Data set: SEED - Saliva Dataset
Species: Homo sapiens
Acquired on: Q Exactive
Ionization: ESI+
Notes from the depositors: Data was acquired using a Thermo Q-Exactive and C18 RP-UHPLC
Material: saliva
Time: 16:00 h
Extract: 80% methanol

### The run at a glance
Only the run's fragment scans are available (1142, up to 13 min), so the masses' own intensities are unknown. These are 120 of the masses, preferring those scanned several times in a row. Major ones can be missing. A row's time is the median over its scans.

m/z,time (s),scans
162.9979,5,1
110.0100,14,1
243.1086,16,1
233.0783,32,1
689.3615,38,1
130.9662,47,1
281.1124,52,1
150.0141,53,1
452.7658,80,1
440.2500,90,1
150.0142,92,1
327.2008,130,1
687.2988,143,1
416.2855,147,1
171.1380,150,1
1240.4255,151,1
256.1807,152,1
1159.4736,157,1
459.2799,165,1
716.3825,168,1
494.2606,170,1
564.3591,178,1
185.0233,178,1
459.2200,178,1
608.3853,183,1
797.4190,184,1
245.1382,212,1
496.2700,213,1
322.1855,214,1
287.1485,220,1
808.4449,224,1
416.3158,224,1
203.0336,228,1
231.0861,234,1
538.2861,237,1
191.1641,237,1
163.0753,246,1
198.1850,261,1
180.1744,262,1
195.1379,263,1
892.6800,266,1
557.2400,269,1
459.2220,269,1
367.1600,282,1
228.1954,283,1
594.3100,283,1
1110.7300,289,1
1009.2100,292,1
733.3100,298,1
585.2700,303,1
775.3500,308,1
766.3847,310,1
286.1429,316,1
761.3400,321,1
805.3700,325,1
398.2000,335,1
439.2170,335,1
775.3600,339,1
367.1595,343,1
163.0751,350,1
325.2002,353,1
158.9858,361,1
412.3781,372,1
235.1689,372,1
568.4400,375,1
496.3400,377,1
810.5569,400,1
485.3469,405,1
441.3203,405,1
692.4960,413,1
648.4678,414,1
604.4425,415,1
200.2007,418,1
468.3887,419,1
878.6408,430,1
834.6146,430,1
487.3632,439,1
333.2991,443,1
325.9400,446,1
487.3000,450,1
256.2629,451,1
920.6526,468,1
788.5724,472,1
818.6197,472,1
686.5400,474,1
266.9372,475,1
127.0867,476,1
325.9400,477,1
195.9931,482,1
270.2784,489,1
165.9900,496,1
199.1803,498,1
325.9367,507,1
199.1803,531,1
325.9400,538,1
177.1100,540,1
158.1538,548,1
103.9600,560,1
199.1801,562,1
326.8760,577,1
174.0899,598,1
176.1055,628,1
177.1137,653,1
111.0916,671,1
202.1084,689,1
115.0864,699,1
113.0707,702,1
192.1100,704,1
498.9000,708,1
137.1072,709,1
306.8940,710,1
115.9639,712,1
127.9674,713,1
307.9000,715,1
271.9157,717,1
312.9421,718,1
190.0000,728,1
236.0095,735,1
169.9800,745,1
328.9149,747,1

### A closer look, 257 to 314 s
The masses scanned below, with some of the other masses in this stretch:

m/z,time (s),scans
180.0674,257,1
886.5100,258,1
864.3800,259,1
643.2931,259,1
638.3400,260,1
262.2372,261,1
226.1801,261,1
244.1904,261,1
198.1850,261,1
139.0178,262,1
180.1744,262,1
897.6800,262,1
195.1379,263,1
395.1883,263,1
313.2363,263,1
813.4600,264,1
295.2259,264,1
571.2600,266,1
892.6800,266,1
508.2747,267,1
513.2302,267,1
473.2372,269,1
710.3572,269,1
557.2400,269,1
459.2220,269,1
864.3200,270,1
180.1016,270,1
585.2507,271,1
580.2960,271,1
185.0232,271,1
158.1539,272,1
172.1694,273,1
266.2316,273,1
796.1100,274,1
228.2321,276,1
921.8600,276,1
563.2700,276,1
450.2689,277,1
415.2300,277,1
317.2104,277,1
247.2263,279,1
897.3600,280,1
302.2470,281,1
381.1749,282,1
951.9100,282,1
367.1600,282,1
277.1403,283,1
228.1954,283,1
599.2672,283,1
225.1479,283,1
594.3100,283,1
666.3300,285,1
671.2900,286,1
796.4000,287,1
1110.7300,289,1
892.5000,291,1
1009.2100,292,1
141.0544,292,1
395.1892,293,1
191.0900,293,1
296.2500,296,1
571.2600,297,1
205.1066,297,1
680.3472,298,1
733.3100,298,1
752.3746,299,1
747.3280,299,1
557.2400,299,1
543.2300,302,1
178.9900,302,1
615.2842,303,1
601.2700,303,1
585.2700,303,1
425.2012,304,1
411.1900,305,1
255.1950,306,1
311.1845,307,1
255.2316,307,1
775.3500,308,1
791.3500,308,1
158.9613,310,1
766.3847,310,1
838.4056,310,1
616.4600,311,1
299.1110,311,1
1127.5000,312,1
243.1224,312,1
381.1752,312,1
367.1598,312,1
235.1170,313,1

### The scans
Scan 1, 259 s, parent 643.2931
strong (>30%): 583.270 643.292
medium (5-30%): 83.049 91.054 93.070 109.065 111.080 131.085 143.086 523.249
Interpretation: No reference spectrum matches. No formula scored well. Precursor loses C2H4O2 to 583.270. Low-mass fragments fit 143.086 C11H11+, 131.085 C10H11+, 109.065 C7H9O+, 93.070 C7H9+, 91.054 C7H7+. Often a marker: 91.054 (benzyl or tropylium); isomers are possible.

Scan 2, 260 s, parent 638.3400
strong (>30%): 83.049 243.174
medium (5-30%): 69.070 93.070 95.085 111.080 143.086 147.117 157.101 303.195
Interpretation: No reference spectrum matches. Tentative formulas, best first: C29H52NO14+ 0.10. Low-mass fragments fit 157.101 C12H13+, 147.117 C11H15+, 143.086 C11H11+, 95.085 C7H11+, 93.070 C7H9+, 69.070 C5H9+.

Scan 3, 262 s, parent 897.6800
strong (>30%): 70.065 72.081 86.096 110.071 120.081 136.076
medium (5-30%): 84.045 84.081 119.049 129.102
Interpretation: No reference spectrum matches. No formula scored well. Low-mass fragments fit 120.081 C8H10N+, 86.096 C5H12N+, 84.081 C5H10N+, 84.045 C4H6NO+, 72.081 C4H10N+, 70.065 C4H8N+. Often a marker: 120.081 (phenylalanine immonium), 86.096 (leucine or isoleucine immonium), 84.081 (lysine or pipecolate immonium); isomers are possible.

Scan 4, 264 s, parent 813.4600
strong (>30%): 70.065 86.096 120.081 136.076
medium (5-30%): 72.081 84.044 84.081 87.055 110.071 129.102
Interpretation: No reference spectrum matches. No formula scored well. Low-mass fragments fit 120.081 C8H10N+, 87.055 C3H7N2O+, 86.096 C5H12N+, 84.081 C5H10N+, 84.044 C4H6NO+, 72.081 C4H10N+, 70.065 C4H8N+. Often a marker: 120.081 (phenylalanine immonium), 86.096 (leucine or isoleucine immonium), 84.081 (lysine or pipecolate immonium); isomers are possible.

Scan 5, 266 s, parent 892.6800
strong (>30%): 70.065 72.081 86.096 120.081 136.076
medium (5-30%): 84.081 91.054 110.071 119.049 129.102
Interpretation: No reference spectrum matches. No formula scored well. Low-mass fragments fit 120.081 C8H10N+, 91.054 C7H7+, 86.096 C5H12N+, 84.081 C5H10N+, 72.081 C4H10N+, 70.065 C4H8N+. Often a marker: 120.081 (phenylalanine immonium), 91.054 (benzyl or tropylium), 86.096 (leucine or isoleucine immonium); isomers are possible.

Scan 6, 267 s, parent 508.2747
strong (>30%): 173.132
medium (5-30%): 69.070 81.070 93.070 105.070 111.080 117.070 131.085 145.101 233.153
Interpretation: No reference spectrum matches. Tentative formulas, best first: C23H42NO11+ 0.48. Low-mass fragments fit 173.132 C13H17+, 145.101 C11H13+, 131.085 C10H11+, 117.070 C9H9+, 105.070 C8H9+, 93.070 C7H9+, 81.070 C6H9+, 69.070 C5H9+.

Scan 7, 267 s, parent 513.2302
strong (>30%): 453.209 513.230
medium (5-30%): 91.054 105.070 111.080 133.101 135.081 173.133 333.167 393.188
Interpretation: Ion formula probably C23H38NaO11+.
Peaks:
513.230 precursor
453.209 C21H34NaO9+ loss of C2H4O2
393.188 C19H30NaO7+
333.167 C17H26NaO5+
173.133 C13H17+
135.081 C9H11O+
133.101 C10H13+
111.080 C7H11O+
105.070 C8H9+
91.054 C7H7+

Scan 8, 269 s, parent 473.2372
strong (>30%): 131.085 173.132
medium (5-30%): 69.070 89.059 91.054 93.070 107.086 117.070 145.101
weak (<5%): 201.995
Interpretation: Ion C23H37O10+, likely [M+H]+ of C23H36O10; structure open.
Peaks:
173.132 C13H17+
145.101 C11H13+
131.085 C10H11+
117.070 C9H9+
107.086 C8H11+
93.070 C7H9+
91.054 C7H7+
89.059 C4H9O2+
69.070 C5H9+
Candidates for C23H36O10 [M+H]+, with the chance of each:
C=CCC(CC(CC(CC(CC(C)OC(C)=O)OC(C)=O)OC(C)=O)OC(C)=O)OC(C)=O, p=11%
something else, p=89%

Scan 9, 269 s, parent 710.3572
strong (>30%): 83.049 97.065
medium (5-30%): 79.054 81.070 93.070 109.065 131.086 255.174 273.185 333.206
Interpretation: Ion formula probably C32H56NO16+. This ion alone may not settle the call.
Peaks:
333.206 C20H29O4+
273.185 C18H25O2+
255.174 C18H23O+
131.086 C10H11+
109.065 C7H9O+
97.065 C6H9O+
93.070 C7H9+
83.049 C5H7O+
81.070 C6H9+
79.054 C6H7+

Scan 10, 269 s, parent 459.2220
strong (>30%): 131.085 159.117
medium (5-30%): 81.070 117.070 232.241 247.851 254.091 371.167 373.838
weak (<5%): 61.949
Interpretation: Ion formula probably C22H35O10+.
Peaks:
159.117 C12H15+
131.085 C10H11+
117.070 C9H9+
81.070 C6H9+

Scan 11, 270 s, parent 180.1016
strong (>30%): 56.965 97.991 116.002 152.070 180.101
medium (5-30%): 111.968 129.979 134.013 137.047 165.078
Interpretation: Ion formula C10H14NO2+; adduct and structure open. A better scan would help confirm this. Much of the strong signal is not assigned to this ion.

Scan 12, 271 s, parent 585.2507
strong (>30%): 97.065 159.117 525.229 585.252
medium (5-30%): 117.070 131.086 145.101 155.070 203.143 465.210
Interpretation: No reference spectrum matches. Tentative formulas, best first: C26H42NaO13+ 0.14. Precursor loses C2H4O2 to 525.229. Low-mass fragments fit 159.117 C12H15+, 145.101 C11H13+, 131.086 C10H11+, 117.070 C9H9+.

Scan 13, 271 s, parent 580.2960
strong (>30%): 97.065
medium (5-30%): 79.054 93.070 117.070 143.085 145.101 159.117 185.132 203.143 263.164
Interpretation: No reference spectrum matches. Tentative formulas, best first: C26H46NO13+ 0.39. Low-mass fragments fit 159.117 C12H15+, 145.101 C11H13+, 143.085 C11H11+, 117.070 C9H9+, 93.070 C7H9+, 79.054 C6H7+.

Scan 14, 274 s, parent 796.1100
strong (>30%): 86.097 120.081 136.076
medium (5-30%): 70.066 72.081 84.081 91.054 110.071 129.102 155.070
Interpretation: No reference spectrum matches. No formula scored well. Low-mass fragments fit 120.081 C8H10N+, 91.054 C7H7+, 86.097 C5H12N+, 84.081 C5H10N+, 72.081 C4H10N+, 70.066 C4H8N+. Often a marker: 120.081 (phenylalanine immonium), 86.097 (leucine or isoleucine immonium), 84.081 (lysine or pipecolate immonium); isomers are possible.

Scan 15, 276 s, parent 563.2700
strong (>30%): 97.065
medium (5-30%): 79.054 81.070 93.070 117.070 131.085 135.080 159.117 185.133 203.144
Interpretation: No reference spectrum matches. Tentative formulas, best first: C26H43O13+ 0.32. Low-mass fragments fit 159.117 C12H15+, 131.085 C10H11+, 117.070 C9H9+, 93.070 C7H9+, 81.070 C6H9+, 79.054 C6H7+.

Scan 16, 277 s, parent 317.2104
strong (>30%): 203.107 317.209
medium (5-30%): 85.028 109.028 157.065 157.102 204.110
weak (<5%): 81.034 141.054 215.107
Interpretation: Ion C20H29O3+, likely [M+H]+ of C20H28O3; structure open.
Peaks:
317.209 precursor
215.107 C14H15O2+
203.107 C13H15O2+
157.102 C12H13+
157.065 C11H9O+
141.054 C7H9O3+
109.028 C6H5O2+
85.028 C4H5O2+
81.034 C5H5O+
Candidates for C20H28O3 [M+H]+, with the chance of each:
CC(C)(O)c1ccc2c(c1)CCC1C(C)(C(=O)O)CCCC21C, p=9%
15,18-Dihydroxyabieta-8,11,13-trien-7-one, CC(C)(O)c1ccc2c(c1)C(=O)CC1C(C)(CO)CCCC21C, p=9%
something else, p=82%

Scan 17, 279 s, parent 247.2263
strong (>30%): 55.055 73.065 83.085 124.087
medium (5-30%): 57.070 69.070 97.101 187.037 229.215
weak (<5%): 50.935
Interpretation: Ion C14H31O3+, likely [M+H]+ of C14H30O3; structure open.
Peaks:
229.215 C14H29O2+ loss of H2O
97.101 C7H13+
83.085 C6H11+
73.065 C4H9O+
69.070 C5H9+
57.070 C4H9+
55.055 C4H7+

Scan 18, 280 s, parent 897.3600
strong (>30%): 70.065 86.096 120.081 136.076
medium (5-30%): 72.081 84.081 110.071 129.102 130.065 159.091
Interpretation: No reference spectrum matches. No formula scored well. Low-mass fragments fit 159.091 C10H11N2+, 130.065 C9H8N+, 120.081 C8H10N+, 86.096 C5H12N+, 84.081 C5H10N+, 72.081 C4H10N+, 70.065 C4H8N+. Often a marker: 159.091 (tryptophan immonium), 130.065 (indole methylene), 120.081 (phenylalanine immonium); isomers are possible.

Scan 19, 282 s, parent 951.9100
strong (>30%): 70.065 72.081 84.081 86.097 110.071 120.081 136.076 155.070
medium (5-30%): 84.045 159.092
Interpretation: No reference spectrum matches. No formula scored well. Low-mass fragments fit 159.092 C10H11N2+, 120.081 C8H10N+, 86.097 C5H12N+, 84.081 C5H10N+, 84.045 C4H6NO+, 72.081 C4H10N+, 70.065 C4H8N+. Often a marker: 159.092 (tryptophan immonium), 120.081 (phenylalanine immonium), 86.097 (leucine or isoleucine immonium); isomers are possible.

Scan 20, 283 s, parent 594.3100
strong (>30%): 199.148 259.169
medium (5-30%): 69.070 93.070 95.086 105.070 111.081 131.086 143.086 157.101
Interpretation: Ion C27H48NO13+, likely [M+NH4]+ of C27H44O13; structure open.
Peaks:
259.169 C17H23O2+
199.148 C15H19+
157.101 C12H13+
143.086 C11H11+
131.086 C10H11+
111.081 C7H11O+
105.070 C8H9+
95.086 C7H11+
93.070 C7H9+
69.070 C5H9+

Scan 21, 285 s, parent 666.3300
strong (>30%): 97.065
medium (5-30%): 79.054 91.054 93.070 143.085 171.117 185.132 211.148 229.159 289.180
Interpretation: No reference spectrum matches. Tentative formulas, best first: C30H52NO15+ 0.23. Low-mass fragments fit 171.117 C13H15+, 143.085 C11H11+, 93.070 C7H9+, 91.054 C7H7+, 79.054 C6H7+.

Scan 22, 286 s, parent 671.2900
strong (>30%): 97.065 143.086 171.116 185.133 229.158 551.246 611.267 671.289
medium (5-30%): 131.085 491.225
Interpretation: Ion formula probably C32H47O15+.
Peaks:
671.289 precursor
611.267 C30H43O13+ loss of C2H4O2
551.246 C28H39O11+
491.225 C26H35O9+
229.158 C16H21O+
185.133 C14H17+
171.116 C13H15+
143.086 C11H11+
131.085 C10H11+
97.065 C6H9O+

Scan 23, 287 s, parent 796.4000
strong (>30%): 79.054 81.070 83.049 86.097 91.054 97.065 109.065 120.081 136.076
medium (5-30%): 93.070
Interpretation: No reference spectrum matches. No formula scored well. Low-mass fragments fit 120.081 C8H10N+, 93.070 C7H9+, 91.054 C7H7+, 86.097 C5H12N+, 81.070 C6H9+, 79.054 C6H7+. Often a marker: 120.081 (phenylalanine immonium), 91.054 (benzyl or tropylium), 86.097 (leucine or isoleucine immonium); isomers are possible.

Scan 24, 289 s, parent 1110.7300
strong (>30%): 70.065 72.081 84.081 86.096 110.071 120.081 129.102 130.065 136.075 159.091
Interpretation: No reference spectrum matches. No formula scored well. Low-mass fragments fit 159.091 C10H11N2+, 130.065 C9H8N+, 120.081 C8H10N+, 86.096 C5H12N+, 84.081 C5H10N+, 72.081 C4H10N+, 70.065 C4H8N+. Often a marker: 159.091 (tryptophan immonium), 130.065 (indole methylene), 120.081 (phenylalanine immonium); isomers are possible.

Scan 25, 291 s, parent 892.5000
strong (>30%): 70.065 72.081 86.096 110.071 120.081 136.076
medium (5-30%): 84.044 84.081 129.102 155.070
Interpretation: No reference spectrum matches. No formula scored well. Low-mass fragments fit 120.081 C8H10N+, 86.096 C5H12N+, 84.081 C5H10N+, 84.044 C4H6NO+, 72.081 C4H10N+, 70.065 C4H8N+. Often a marker: 120.081 (phenylalanine immonium), 86.096 (leucine or isoleucine immonium), 84.081 (lysine or pipecolate immonium); isomers are possible.

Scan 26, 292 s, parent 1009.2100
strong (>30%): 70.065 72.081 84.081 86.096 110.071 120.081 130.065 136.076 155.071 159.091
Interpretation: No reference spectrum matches. No formula scored well. Low-mass fragments fit 159.091 C10H11N2+, 155.071 C8H11O3+, 130.065 C9H8N+, 120.081 C8H10N+, 86.096 C5H12N+, 84.081 C5H10N+, 72.081 C4H10N+, 70.065 C4H8N+. Often a marker: 159.091 (tryptophan immonium), 130.065 (indole methylene), 120.081 (phenylalanine immonium); isomers are possible.

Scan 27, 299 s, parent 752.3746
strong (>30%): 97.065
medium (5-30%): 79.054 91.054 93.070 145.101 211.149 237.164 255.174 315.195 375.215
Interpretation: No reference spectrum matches. No formula scored well. Low-mass fragments fit 145.101 C11H13+, 93.070 C7H9+, 91.054 C7H7+, 79.054 C6H7+.

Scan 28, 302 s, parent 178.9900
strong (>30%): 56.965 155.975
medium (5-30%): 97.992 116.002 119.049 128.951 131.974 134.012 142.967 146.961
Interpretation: Reads as inorganic or metal-containing ion.

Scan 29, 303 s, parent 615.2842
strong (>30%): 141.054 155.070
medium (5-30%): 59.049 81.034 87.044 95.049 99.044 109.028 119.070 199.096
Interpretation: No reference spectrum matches. No formula scored well. Low-mass fragments fit 119.070 C5H11O3+, 87.044 C4H7O2+, 59.049 C3H7O+.

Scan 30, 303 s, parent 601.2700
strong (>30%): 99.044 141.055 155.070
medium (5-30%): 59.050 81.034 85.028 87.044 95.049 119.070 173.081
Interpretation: Ion formula probably C25H45O16+.
Peaks:
173.081 C8H13O4+
155.070 C8H11O3+
141.055 C7H9O3+
119.070 C5H11O3+
99.044 C5H7O2+
95.049 C6H7O+
87.044 C4H7O2+
85.028 C4H5O2+
81.034 C5H5O+
59.050 C3H7O+

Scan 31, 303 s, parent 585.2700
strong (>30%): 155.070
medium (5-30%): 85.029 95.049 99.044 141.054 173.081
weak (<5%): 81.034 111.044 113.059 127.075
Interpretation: Ion formula probably C25H45O15+.
Peaks:
173.081 C8H13O4+
155.070 C8H11O3+
141.054 C7H9O3+
99.044 C5H7O2+
95.049 C6H7O+
85.029 C4H5O2+
81.034 C5H5O+

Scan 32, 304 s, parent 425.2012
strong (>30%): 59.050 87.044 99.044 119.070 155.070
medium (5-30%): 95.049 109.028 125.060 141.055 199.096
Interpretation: Ion formula probably C18H33O11+.
Peaks:
199.096 C10H15O4+
155.070 C8H11O3+
141.055 C7H9O3+
125.060 C7H9O2+
119.070 C5H11O3+
109.028 C6H5O2+
99.044 C5H7O2+
95.049 C6H7O+
87.044 C4H7O2+
59.050 C3H7O+

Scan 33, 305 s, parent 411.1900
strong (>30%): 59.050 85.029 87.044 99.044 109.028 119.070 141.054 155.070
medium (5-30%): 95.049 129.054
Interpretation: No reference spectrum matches. Tentative formulas, best first: C23H27N2O5+ 0.27. Low-mass fragments fit 119.070 C5H11O3+, 87.044 C4H7O2+, 85.029 C4H5O2+, 59.050 C3H7O+.

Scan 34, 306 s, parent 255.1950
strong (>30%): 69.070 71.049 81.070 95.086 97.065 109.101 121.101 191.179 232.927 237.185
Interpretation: Level 3: related to the [M+H-H2O]+ ion of 12-Hydroxy lauric acid, O=C(O)CCCCCCCCCCCO, with +C3H4O (+56.0262 Da). (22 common, 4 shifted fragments) That gives C15H27O3+. Treat the relationship as a lead only.
Peaks:
237.185 C15H25O2+ loss of H2O
121.101 C9H13+
109.101 C8H13+
97.065 C6H9O+
95.086 C7H11+
81.070 C6H9+
71.049 C4H7O+
69.070 C5H9+

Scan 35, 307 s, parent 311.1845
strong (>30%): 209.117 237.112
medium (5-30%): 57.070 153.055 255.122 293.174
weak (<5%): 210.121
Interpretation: Ion C17H27O5+, likely [M+H]+ of C17H26O5; structure open.
Peaks:
293.174 C17H25O4+ loss of H2O
255.122 C13H19O5+ loss of C4H8
237.112 C13H17O4+ loss of C4H10O
209.117 C12H17O3+
153.055 C8H9O3+
57.070 C4H9+

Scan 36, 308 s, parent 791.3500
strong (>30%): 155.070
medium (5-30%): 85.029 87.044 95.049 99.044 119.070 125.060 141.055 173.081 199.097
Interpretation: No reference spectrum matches. No formula scored well. Low-mass fragments fit 119.070 C5H11O3+, 87.044 C4H7O2+, 85.029 C4H5O2+.

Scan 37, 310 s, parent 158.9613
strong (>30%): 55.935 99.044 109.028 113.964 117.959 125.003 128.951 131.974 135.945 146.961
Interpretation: Reads as salt cluster ion.

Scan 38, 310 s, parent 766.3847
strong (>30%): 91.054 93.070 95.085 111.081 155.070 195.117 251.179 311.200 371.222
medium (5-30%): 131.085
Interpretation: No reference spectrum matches. No formula scored well. Low-mass fragments fit 131.085 C10H11+, 95.085 C7H11+, 93.070 C7H9+, 91.054 C7H7+. Often a marker: 91.054 (benzyl or tropylium); isomers are possible.

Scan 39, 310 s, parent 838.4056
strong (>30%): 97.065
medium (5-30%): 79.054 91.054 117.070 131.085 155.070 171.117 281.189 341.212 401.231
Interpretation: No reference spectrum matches. No formula scored well. Low-mass fragments fit 171.117 C13H15+, 131.085 C10H11+, 117.070 C9H9+, 91.054 C7H7+, 79.054 C6H7+. Often a marker: 91.054 (benzyl or tropylium); isomers are possible.

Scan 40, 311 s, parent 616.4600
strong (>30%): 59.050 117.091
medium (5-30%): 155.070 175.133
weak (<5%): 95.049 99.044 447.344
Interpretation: Likely PPG (10), CC(O)COC(C)COC(C)COC(C)COC(C)COC(C)COC(C)COC(C)COC(C)COC(C)CO (C30H62O11, [M+NH4]+). Likely class: Organooxygen compounds.
Peaks:
175.133 C9H19O3+
155.070 C8H11O3+
117.091 C6H13O2+
95.049 C6H7O+
59.050 C3H7O+
Candidates for C30H62O11 [M+NH4]+, with the chance of each:
PPG (10), CC(O)COC(C)COC(C)COC(C)COC(C)COC(C)COC(C)COC(C)COC(C)COC(C)CO, p=79%
CC(O)COC(C)COC(C)COC(C)COC(C)COCC(C)OCC(C)OCC(C)OCC(C)OCC(C)O, p=6%
something else, p=15%

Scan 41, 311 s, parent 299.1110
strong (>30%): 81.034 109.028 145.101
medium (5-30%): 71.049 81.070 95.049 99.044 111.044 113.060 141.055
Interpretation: Ion formula probably C14H19O7+. The call may need more than this one scan.
Peaks:
145.101 C11H13+
141.055 C7H9O3+
113.060 C6H9O2+
111.044 C6H7O2+
109.028 C6H5O2+
99.044 C5H7O2+
95.049 C6H7O+
81.070 C6H9+
81.034 C5H5O+
71.049 C4H7O+

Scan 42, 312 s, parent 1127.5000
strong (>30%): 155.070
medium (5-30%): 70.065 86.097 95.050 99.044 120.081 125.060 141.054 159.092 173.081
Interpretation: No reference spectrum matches. No formula scored well. Low-mass fragments fit 159.092 C10H11N2+, 125.060 C7H9O2+, 120.081 C8H10N+, 95.050 C6H7O+, 86.097 C5H12N+, 70.065 C4H8N+. Often a marker: 70.065 (proline immonium); isomers are possible.

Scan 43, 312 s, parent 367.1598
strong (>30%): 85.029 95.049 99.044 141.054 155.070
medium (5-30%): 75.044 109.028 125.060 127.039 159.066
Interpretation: Ion formula probably C15H27O10+.
Peaks:
159.066 C7H11O4+
155.070 C8H11O3+
141.054 C7H9O3+
127.039 C6H7O3+
125.060 C7H9O2+
109.028 C6H5O2+
99.044 C5H7O2+
95.049 C6H7O+
85.029 C4H5O2+
75.044 C3H7O2+

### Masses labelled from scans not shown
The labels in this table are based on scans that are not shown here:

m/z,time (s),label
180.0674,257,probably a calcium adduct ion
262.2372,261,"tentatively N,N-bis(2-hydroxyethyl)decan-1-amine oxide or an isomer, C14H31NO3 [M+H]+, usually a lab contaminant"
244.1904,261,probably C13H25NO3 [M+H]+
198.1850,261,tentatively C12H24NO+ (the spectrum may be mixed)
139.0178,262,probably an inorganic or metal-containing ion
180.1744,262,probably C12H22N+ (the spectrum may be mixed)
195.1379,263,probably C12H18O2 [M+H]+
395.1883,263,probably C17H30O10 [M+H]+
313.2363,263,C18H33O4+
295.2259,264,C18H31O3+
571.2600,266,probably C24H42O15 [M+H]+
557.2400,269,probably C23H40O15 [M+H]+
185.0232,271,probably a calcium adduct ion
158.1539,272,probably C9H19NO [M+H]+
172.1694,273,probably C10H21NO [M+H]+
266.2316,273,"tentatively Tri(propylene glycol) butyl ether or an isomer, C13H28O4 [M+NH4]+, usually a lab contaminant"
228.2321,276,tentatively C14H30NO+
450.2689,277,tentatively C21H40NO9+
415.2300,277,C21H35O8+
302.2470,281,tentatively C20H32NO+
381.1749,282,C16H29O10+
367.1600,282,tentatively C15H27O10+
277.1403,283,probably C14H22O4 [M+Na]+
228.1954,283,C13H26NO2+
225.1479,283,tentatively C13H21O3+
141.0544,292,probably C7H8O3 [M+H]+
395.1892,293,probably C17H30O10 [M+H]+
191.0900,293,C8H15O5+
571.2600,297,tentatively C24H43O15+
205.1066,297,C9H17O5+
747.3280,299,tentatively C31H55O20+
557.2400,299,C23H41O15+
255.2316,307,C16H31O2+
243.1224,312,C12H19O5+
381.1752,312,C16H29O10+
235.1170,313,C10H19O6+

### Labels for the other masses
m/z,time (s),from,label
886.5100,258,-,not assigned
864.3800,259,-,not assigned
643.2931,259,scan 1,not assigned
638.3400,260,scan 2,not assigned
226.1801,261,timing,probably [M+H-H2O]+ of the molecule that gives 244.1904 (C13H25NO3)
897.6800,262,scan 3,not assigned
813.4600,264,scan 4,not assigned
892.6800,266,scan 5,not assigned
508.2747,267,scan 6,not assigned
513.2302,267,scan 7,tentatively C23H38NaO11+
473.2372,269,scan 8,probably C23H36O10 [M+H]+
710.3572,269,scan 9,tentatively C32H56NO16+
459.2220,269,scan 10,tentatively C22H35O10+
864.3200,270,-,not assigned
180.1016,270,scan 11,probably C10H14NO2+ (the spectrum may be mixed)
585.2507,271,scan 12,not assigned
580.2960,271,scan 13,not assigned
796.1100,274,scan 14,not assigned
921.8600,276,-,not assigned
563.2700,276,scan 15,not assigned
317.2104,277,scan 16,probably C20H28O3 [M+H]+
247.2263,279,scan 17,probably C14H30O3 [M+H]+
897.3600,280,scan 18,not assigned
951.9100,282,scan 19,not assigned
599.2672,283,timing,probably [M+Na]+ of the molecule that gives 594.3100 (C27H44O13)
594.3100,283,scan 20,probably C27H44O13 [M+NH4]+
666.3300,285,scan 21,not assigned
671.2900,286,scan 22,tentatively C32H47O15+
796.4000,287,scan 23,not assigned
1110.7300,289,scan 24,not assigned
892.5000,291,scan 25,not assigned
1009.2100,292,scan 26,not assigned
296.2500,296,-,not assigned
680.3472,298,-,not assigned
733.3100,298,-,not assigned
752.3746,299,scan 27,not assigned
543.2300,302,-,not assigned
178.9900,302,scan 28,probably an inorganic or metal-containing ion
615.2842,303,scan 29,not assigned
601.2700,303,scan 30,tentatively C25H45O16+
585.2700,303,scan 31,tentatively C25H45O15+
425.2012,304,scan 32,tentatively C18H33O11+
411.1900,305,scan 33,not assigned
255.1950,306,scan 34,C15H27O3+
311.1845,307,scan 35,probably C17H26O5 [M+H]+
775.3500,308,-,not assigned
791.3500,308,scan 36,not assigned
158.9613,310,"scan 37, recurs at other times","probably a salt cluster ion (perhaps background, or a peak's tail)"
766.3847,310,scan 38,not assigned
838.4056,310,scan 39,not assigned
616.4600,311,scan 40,"likely PPG (10), C30H62O11 [M+NH4]+, usually a lab contaminant"
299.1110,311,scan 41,tentatively C14H19O7+
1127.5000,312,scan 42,not assigned
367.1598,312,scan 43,tentatively C15H27O10+

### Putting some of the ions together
- At 261 s, 2 masses probably come from one molecule, C13H25NO3: 244.1904 [M+H]+ and 226.1801 [M+H-H2O]+.
- At 283 s, 2 masses probably come from one molecule, C27H44O13: 594.3100 [M+NH4]+ and 599.2672 [M+Na]+.